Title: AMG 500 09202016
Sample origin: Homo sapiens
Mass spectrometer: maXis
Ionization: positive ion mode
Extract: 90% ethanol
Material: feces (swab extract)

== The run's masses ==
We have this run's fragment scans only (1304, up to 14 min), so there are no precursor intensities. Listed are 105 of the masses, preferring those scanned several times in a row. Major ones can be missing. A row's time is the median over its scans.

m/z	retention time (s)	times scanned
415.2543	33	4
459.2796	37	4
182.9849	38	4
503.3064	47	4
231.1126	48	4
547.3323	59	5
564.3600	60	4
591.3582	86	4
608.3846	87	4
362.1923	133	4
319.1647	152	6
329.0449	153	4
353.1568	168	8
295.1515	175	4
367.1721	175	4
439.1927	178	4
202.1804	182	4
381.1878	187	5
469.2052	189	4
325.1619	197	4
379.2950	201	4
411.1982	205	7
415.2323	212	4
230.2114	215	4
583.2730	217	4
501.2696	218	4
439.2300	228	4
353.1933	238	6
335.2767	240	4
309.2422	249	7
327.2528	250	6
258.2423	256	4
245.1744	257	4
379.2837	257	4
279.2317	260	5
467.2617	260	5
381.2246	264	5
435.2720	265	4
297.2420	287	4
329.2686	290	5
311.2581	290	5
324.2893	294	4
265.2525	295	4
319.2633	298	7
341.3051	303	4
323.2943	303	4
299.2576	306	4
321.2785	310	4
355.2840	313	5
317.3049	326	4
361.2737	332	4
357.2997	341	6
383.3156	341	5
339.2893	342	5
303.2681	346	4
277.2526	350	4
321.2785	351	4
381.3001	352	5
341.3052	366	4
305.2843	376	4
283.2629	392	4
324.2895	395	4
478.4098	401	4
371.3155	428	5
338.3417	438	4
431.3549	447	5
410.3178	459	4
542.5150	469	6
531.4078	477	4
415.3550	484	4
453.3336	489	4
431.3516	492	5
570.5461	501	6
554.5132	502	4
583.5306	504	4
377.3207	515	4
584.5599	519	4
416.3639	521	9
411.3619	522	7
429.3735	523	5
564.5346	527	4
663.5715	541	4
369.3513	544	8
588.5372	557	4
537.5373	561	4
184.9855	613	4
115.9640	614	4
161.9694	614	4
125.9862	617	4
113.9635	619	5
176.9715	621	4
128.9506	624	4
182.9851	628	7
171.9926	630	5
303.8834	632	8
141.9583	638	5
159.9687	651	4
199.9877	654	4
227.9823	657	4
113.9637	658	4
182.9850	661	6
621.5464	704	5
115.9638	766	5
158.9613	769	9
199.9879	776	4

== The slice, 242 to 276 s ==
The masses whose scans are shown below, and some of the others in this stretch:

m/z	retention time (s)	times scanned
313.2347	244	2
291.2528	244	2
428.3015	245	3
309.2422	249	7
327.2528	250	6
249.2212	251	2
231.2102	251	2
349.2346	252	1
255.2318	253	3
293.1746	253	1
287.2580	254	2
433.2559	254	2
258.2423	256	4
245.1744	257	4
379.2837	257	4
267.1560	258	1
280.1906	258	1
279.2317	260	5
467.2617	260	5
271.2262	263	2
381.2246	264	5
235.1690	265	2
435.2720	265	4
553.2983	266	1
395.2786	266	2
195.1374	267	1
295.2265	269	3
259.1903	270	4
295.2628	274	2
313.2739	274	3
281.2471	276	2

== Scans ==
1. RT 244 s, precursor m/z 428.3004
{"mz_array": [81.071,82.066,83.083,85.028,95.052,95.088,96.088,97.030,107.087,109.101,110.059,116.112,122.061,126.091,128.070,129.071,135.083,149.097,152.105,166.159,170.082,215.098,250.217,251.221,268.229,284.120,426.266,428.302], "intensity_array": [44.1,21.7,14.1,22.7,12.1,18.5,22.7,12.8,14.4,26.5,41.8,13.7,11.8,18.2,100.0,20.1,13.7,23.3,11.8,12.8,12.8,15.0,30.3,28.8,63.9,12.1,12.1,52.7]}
Best ion formula, uncertain: C23H42NO6+.

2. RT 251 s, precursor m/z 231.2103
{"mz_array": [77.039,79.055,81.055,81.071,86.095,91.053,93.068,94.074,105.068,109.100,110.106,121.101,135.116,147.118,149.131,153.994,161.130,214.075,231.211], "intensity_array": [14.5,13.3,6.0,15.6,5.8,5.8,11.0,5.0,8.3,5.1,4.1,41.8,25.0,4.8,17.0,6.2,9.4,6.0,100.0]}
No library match. No confident formula. Low-mass fragments fit 135.116 C10H15+, 121.101 C9H13+.

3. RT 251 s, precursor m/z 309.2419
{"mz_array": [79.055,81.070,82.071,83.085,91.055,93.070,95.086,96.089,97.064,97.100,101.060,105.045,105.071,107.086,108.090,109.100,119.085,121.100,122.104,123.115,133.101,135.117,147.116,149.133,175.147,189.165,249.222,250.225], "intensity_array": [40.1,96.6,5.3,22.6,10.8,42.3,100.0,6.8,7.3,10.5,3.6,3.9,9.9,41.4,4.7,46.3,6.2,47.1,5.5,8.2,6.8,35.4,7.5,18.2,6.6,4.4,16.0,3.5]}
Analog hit: Avocadene 1-acetate | C=CCCCCCCCCCCCC(O)CC(O)COC(C)=O | [M+H-H2O]+ | delta -2.0157 | -H2. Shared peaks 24, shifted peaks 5. Ion formula C19H33O3+. The formula is firmer than the structure.
Fragment ions:
249.222: C17H29O+ (C2H4O2 lost)
149.133: C11H17+ (C8H16O3 lost)
147.116: C11H15+ (C8H18O3 lost)
135.117: C10H15+ (C9H18O3 lost)
133.101: C10H13+ (C9H20O3 lost)
121.100: C9H13+ (C10H20O3 lost)
119.085: C9H11+ (C10H22O3 lost)
109.100: C8H13+
107.086: C8H11+
97.064: C6H9O+
95.086: C7H11+
93.070: C7H9+
83.085: C6H11+
81.070: C6H9+
79.055: C6H7+

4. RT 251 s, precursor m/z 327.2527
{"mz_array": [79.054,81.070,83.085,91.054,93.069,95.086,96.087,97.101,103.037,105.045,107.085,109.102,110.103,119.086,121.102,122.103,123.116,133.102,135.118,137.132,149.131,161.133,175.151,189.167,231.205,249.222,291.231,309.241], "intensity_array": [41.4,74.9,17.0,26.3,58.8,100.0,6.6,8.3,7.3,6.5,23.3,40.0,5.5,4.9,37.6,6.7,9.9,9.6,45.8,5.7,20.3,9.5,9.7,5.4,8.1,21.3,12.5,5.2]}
Ion C19H35O4+, likely [M+H]+ of C19H34O4; structure open. Estimated probability 0.82. Likely class: Fatty Acyls.
Fragment ions:
309.241: C19H33O3+ (H2O lost)
291.231: C19H31O2+ (2 H2O lost)
249.222: C17H29O+ (C2H6O3 lost)
161.133: C12H17+
137.132: C10H17+ (C9H18O4 lost)
123.116: C9H15+
121.102: C9H13+
119.086: C9H11+
107.085: C8H11+
97.101: C7H13+
95.086: C7H11+
93.069: C7H9+
91.054: C7H7+
83.085: C6H11+
81.070: C6H9+
79.054: C6H7+

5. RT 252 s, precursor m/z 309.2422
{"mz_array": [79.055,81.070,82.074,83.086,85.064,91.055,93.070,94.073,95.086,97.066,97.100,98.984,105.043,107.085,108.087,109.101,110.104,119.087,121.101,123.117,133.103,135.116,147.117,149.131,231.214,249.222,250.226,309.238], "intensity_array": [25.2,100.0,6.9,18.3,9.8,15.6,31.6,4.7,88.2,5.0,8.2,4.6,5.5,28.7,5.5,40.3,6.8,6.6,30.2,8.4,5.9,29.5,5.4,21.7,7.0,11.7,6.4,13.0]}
Elutes with scan 4, and the two masses fit one molecule, C19H34O4, as [M+H]+ there and [M+H-H2O]+ here. So this ion is probably C19H33O3+.
Fragment ions:
309.238: C19H33O3+ precursor
147.117: C11H15+ (C8H18O3 lost)
135.116: C10H15+ (C9H18O3 lost)
123.117: C9H15+ (C10H18O3 lost)
121.101: C9H13+ (C10H20O3 lost)
109.101: C8H13+
107.085: C8H11+
95.086: C7H11+
93.070: C7H9+
85.064: C5H9O+
83.086: C6H11+
81.070: C6H9+
79.055: C6H7+
Candidates for C19H34O4 [M+H-H2O]+, with the chance of each:
Avocadyne Acetate, C#CCCCCCCCCCCCC(O)CC(O)COC(C)=O 11%
not listed 89%

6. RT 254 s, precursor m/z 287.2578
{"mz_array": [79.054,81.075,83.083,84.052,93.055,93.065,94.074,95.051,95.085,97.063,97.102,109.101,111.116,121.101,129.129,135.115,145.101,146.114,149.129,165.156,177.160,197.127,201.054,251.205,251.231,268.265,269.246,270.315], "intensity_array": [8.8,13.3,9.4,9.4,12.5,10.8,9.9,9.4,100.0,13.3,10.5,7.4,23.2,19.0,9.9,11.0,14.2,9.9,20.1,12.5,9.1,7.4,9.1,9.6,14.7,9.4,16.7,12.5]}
The ion is C17H35O3+. Estimated probability 0.95.
Fragment ions:
269.246: C17H33O2+ (H2O lost)
121.101: C9H13+
111.116: C8H15+ (C9H20O3 lost)
109.101: C8H13+
97.102: C7H13+ (C10H22O3 lost)
95.085: C7H11+
93.055: C3H9O3+ (C14H26 lost)
79.054: C6H7+

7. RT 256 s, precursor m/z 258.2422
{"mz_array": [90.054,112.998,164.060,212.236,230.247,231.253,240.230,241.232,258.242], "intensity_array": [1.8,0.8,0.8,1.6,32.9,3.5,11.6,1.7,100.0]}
Ion C15H32NO2+, likely [M+H]+ of C15H31NO2; structure open. Estimated probability 0.95.
Fragment ions:
258.242: C15H32NO2+ precursor
240.230: C15H30NO+ (H2O lost)
230.247: C14H32NO+ (CO lost)
212.236: C14H30N+ (CH2O2 lost)
90.054: C3H8NO2+ (C12H24 lost)

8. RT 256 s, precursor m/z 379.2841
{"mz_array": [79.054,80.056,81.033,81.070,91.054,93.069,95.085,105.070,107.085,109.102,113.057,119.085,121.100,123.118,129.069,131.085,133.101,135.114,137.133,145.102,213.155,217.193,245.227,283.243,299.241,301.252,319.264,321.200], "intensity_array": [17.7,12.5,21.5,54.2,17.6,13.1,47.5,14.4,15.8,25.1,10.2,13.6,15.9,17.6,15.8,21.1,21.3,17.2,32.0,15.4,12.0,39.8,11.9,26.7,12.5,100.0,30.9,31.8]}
The ion is C23H39O4+. Estimated probability 0.98.
Fragment ions:
319.264: C21H35O2+ (C2H4O2 lost)
301.252: C21H33O+ (C2H6O3 lost)
283.243: C21H31+
137.133: C10H17+
133.101: C10H13+
131.085: C10H11+
129.069: C10H9+
121.100: C9H13+
119.085: C9H11+
107.085: C8H11+
105.070: C8H9+
95.085: C7H11+
93.069: C7H9+
91.054: C7H7+
81.070: C6H9+
81.033: C5H5O+
79.054: C6H7+

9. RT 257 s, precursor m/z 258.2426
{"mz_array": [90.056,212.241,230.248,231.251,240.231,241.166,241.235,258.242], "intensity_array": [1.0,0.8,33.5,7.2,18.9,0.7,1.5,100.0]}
Ion C15H32NO2+, likely [M+H]+ of C15H31NO2; structure open. Estimated probability 0.95.
Fragment ions:
258.242: C15H32NO2+ precursor
240.231: C15H30NO+ (H2O lost)
230.248: C14H32NO+ (CO lost)

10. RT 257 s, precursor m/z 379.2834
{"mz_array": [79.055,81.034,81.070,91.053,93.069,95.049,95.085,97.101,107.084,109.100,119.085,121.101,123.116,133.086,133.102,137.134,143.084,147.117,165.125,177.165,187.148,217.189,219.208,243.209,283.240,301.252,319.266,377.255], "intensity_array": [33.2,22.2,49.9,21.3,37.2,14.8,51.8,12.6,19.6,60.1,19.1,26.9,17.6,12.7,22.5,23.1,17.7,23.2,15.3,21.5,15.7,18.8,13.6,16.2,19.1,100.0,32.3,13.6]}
The ion is C23H39O4+. Estimated probability 0.96.
Fragment ions:
301.252: C21H33O+ (C2H6O3 lost)
283.240: C21H31+
243.209: C18H27+ (C5H12O4 lost)
187.148: C14H19+ (C9H20O4 lost)
147.117: C11H15+
123.116: C9H15+
121.101: C9H13+
119.085: C9H11+
109.100: C8H13+
97.101: C7H13+
95.085: C7H11+
95.049: C6H7O+
81.070: C6H9+
81.034: C5H5O+

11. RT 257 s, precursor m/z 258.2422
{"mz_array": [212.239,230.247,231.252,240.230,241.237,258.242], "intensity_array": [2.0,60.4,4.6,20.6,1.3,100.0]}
Ion C15H32NO2+, likely [M+H]+ of C15H31NO2; structure open. Estimated probability 0.95.
Fragment ions:
258.242: C15H32NO2+ precursor
230.247: C14H32NO+ (CO lost)

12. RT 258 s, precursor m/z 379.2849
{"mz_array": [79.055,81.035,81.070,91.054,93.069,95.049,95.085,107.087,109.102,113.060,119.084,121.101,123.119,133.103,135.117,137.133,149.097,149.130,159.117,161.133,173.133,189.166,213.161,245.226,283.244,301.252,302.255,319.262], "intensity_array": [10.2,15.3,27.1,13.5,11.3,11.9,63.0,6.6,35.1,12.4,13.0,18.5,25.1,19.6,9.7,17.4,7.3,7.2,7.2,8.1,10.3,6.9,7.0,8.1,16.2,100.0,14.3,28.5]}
Ion C23H39O4+, likely [M+H]+ of C23H38O4; structure open. Estimated probability 0.79.
Fragment ions:
319.262: C21H35O2+ (C2H4O2 lost)
301.252: C21H33O+ (C2H6O3 lost)
245.226: C18H29+ (C5H10O4 lost)
173.133: C13H17+
159.117: C12H15+
137.133: C10H17+
135.117: C10H15+
121.101: C9H13+
119.084: C9H11+
113.060: C6H9O2+
109.102: C8H13+
95.085: C7H11+
95.049: C6H7O+
93.069: C7H9+
91.054: C7H7+
81.070: C6H9+
79.055: C6H7+
Candidates for C23H38O4 [M+H]+, with the chance of each:
Persenone A, CCCCCC=CCC=CCCCCCC=CC(=O)CC(O)COC(C)=O 17%
not listed 83%

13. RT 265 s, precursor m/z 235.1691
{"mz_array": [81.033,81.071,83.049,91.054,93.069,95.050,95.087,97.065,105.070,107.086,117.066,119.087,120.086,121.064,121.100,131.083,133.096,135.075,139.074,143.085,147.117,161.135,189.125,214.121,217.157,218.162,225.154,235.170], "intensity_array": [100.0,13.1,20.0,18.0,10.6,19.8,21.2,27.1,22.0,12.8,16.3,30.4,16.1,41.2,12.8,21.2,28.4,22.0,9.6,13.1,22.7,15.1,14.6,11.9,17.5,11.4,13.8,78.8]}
The ion is C15H23O2+. Estimated probability 1.00.
Fragment ions:
235.170: C15H23O2+ precursor
147.117: C11H15+ (C4H8O2 lost)
121.100: C9H13+ (C6H10O2 lost)
121.064: C8H9O+ (C7H14O lost)
107.086: C8H11+ (C7H12O2 lost)
105.070: C8H9+ (C7H14O2 lost)
97.065: C6H9O+ (C9H14O lost)
93.069: C7H9+ (C8H14O2 lost)
91.054: C7H7+ (C8H16O2 lost)
83.049: C5H7O+ (C10H16O lost)
81.071: C6H9+ (C9H14O2 lost)
81.033: C5H5O+ (C10H18O lost)

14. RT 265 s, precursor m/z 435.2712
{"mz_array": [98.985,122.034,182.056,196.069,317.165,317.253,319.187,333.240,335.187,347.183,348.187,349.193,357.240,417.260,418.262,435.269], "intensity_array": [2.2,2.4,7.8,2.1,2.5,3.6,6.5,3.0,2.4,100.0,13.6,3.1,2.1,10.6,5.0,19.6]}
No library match. No confident formula. Precursor loses H2O to 417.260.

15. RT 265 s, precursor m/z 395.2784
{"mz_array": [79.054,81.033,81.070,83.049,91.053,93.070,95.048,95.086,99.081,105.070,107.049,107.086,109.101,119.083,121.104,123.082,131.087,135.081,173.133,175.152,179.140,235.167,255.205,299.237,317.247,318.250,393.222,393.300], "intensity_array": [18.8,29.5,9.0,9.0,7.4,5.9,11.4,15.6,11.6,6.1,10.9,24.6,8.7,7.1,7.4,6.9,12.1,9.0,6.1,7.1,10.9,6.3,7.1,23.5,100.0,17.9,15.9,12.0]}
Best ion formula, uncertain: C23H39O5+. Estimated probability 0.81.
Fragment ions:
317.247: C21H33O2+ (C2H6O3 lost)
299.237: C21H31O+
135.081: C9H11O+
109.101: C8H13+
107.086: C8H11+
107.049: C7H7O+
105.070: C8H9+
99.081: C6H11O+
95.086: C7H11+
95.048: C6H7O+
93.070: C7H9+
83.049: C5H7O+
81.070: C6H9+
81.033: C5H5O+
79.054: C6H7+

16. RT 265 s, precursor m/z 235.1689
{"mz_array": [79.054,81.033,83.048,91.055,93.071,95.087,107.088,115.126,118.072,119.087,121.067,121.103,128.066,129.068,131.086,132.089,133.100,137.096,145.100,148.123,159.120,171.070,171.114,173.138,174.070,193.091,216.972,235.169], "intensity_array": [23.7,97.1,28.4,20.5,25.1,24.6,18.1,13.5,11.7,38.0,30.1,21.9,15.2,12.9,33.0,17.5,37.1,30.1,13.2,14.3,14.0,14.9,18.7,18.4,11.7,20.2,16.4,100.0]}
The ion is C15H23O2+.

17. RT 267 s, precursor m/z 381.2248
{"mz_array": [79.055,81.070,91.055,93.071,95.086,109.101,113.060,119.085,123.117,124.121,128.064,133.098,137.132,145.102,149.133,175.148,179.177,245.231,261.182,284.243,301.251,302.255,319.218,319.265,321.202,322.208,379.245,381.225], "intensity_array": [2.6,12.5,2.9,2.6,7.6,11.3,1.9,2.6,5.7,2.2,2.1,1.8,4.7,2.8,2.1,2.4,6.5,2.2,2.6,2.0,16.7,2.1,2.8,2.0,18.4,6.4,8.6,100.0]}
Ion C19H34NaO6+, likely [M+Na]+ of C19H34O6; structure open. Estimated probability 0.95.
Fragment ions:
381.225: C19H34NaO6+ precursor
321.202: C17H30NaO4+ (C2H4O2 lost)
261.182: C15H26NaO2+ (C4H8O4 lost)
175.148: C13H19+
149.133: C11H17+
137.132: C10H17+
123.117: C9H15+
119.085: C9H11+
113.060: C6H9O2+
109.101: C8H13+
95.086: C7H11+
93.071: C7H9+
91.055: C7H7+
81.070: C6H9+

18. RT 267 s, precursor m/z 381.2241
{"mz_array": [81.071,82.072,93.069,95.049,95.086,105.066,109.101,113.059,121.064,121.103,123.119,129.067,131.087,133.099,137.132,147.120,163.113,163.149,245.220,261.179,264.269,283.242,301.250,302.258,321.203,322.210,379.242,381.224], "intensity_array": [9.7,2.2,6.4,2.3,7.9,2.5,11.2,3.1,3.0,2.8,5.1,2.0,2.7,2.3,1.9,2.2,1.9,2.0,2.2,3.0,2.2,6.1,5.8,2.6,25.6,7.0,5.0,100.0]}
Ion C19H34NaO6+, likely [M+Na]+ of C19H34O6; structure open. Estimated probability 0.95.
Fragment ions:
381.224: C19H34NaO6+ precursor
321.203: C17H30NaO4+ (C2H4O2 lost)
137.132: C10H17+
121.064: C8H9O+
113.059: C6H9O2+
109.101: C8H13+
95.086: C7H11+
95.049: C6H7O+
93.069: C7H9+
81.071: C6H9+

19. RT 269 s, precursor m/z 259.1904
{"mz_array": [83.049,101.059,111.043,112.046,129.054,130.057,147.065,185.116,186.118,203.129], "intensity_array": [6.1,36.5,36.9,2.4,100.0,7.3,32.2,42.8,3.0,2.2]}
[M+H]+ of dibutyladipate (C14H26O4); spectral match. CCCCOC(=O)CCCCC(=O)OCCCC.
Fragment ions:
185.116: C10H17O3+ (*C(=O)CCCCC(=O)OCCCC)
147.065: C6H11O4+ (C8H16 lost)
129.054: C6H9O3+ (C8H18O lost)
111.043: C6H7O2+
101.059: C5H9O2+ (*C(=O)OCCCC)
83.049: C5H7O+ (C9H20O3 lost)

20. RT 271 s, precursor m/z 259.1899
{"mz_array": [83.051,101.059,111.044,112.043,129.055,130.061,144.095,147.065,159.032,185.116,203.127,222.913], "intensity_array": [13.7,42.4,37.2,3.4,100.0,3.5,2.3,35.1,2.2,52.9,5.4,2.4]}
Neutral formula C14H26O4 ([M+H]+); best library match dibutyladipate, SMILES O(CCCC)C(=O)CCCCC(=O)OCCCC. Compound class: Lipids and lipid-like molecules / Fatty Acyls.
Fragment ions:
203.127: C10H19O4+ (*OC(=O)CCCCC(=O)OCCCC)
147.065: C6H11O4+ (C8H16 lost)
129.055: C6H9O3+ (C8H18O lost)
111.044: C6H7O2+
101.059: C5H9O2+ (*C(=O)OCCCC)

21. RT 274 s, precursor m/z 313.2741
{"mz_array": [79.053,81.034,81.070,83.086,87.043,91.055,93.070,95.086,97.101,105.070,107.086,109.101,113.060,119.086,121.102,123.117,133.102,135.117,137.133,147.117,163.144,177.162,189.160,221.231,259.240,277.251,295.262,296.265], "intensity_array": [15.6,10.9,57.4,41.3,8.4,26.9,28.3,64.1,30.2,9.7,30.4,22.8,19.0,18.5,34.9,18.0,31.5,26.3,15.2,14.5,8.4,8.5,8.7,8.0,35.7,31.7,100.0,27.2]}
Ion C19H37O3+, likely [M+H]+ of C19H36O3; structure open. Estimated probability 0.78.
Fragment ions:
295.262: C19H35O2+ (H2O lost)
277.251: C19H33O+ (2 H2O lost)
259.240: C19H31+ (3 H2O lost)
147.117: C11H15+
137.133: C10H17+ (C9H20O3 lost)
135.117: C10H15+
133.102: C10H13+
123.117: C9H15+ (C10H22O3 lost)
113.060: C6H9O2+
109.101: C8H13+
107.086: C8H11+
105.070: C8H9+
97.101: C7H13+
95.086: C7H11+
93.070: C7H9+
91.055: C7H7+
87.043: C4H7O2+
83.086: C6H11+
81.070: C6H9+
81.034: C5H5O+
79.053: C6H7+

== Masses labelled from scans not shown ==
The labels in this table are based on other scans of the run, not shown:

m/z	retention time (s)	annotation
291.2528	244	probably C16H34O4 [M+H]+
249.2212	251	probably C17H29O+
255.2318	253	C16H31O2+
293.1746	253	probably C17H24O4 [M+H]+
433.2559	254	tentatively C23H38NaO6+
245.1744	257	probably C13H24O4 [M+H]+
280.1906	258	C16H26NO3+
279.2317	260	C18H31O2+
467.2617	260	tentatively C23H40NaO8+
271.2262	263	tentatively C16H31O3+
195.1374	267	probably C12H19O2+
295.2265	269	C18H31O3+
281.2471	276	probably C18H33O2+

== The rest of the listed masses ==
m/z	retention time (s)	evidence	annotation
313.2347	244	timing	probably [M+Na]+ of the molecule that gives 291.2528 (C16H34O4)
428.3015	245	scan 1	tentatively C23H42NO6+
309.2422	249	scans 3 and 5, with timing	probably [M+H-H2O]+ of the molecule that gives 327.2528 (C19H34O4)
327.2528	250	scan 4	probably C19H34O4 [M+H]+
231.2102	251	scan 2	unassigned
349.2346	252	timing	probably [M+Na]+ of the molecule that gives 327.2528 (C19H34O4)
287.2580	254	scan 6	C17H35O3+
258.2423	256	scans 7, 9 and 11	probably C15H31NO2 [M+H]+
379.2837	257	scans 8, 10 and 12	probably C23H38O4 [M+H]+
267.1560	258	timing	probably [M+Na]+ of the molecule that gives 245.1744 (C13H24O4)
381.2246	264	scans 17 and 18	probably C19H34O6 [M+Na]+
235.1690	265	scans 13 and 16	C15H23O2+
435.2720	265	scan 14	unassigned
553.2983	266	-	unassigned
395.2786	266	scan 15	tentatively C23H39O5+
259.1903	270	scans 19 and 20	putatively dibutyladipate, C14H26O4 [M+H]+, usually a lab contaminant
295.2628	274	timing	probably [M+H-H2O]+ of the molecule that gives 313.2739 (C19H36O3)
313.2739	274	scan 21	probably C19H36O3 [M+H]+

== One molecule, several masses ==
- At 244 s, 2 masses probably come from one molecule, C16H34O4: 291.2528 [M+H]+ and 313.2347 [M+Na]+.
- At 250 s, 3 masses probably come from one molecule, C19H34O4: 327.2528 [M+H]+, 349.2346 [M+Na]+ and 309.2422 [M+H-H2O]+.
- At 257 s, 2 masses probably come from one molecule, C13H24O4: 245.1744 [M+H]+ and 267.1560 [M+Na]+.
- At 274 s, 2 masses probably come from one molecule, C19H36O3: 313.2739 [M+H]+ and 295.2628 [M+H-H2O]+.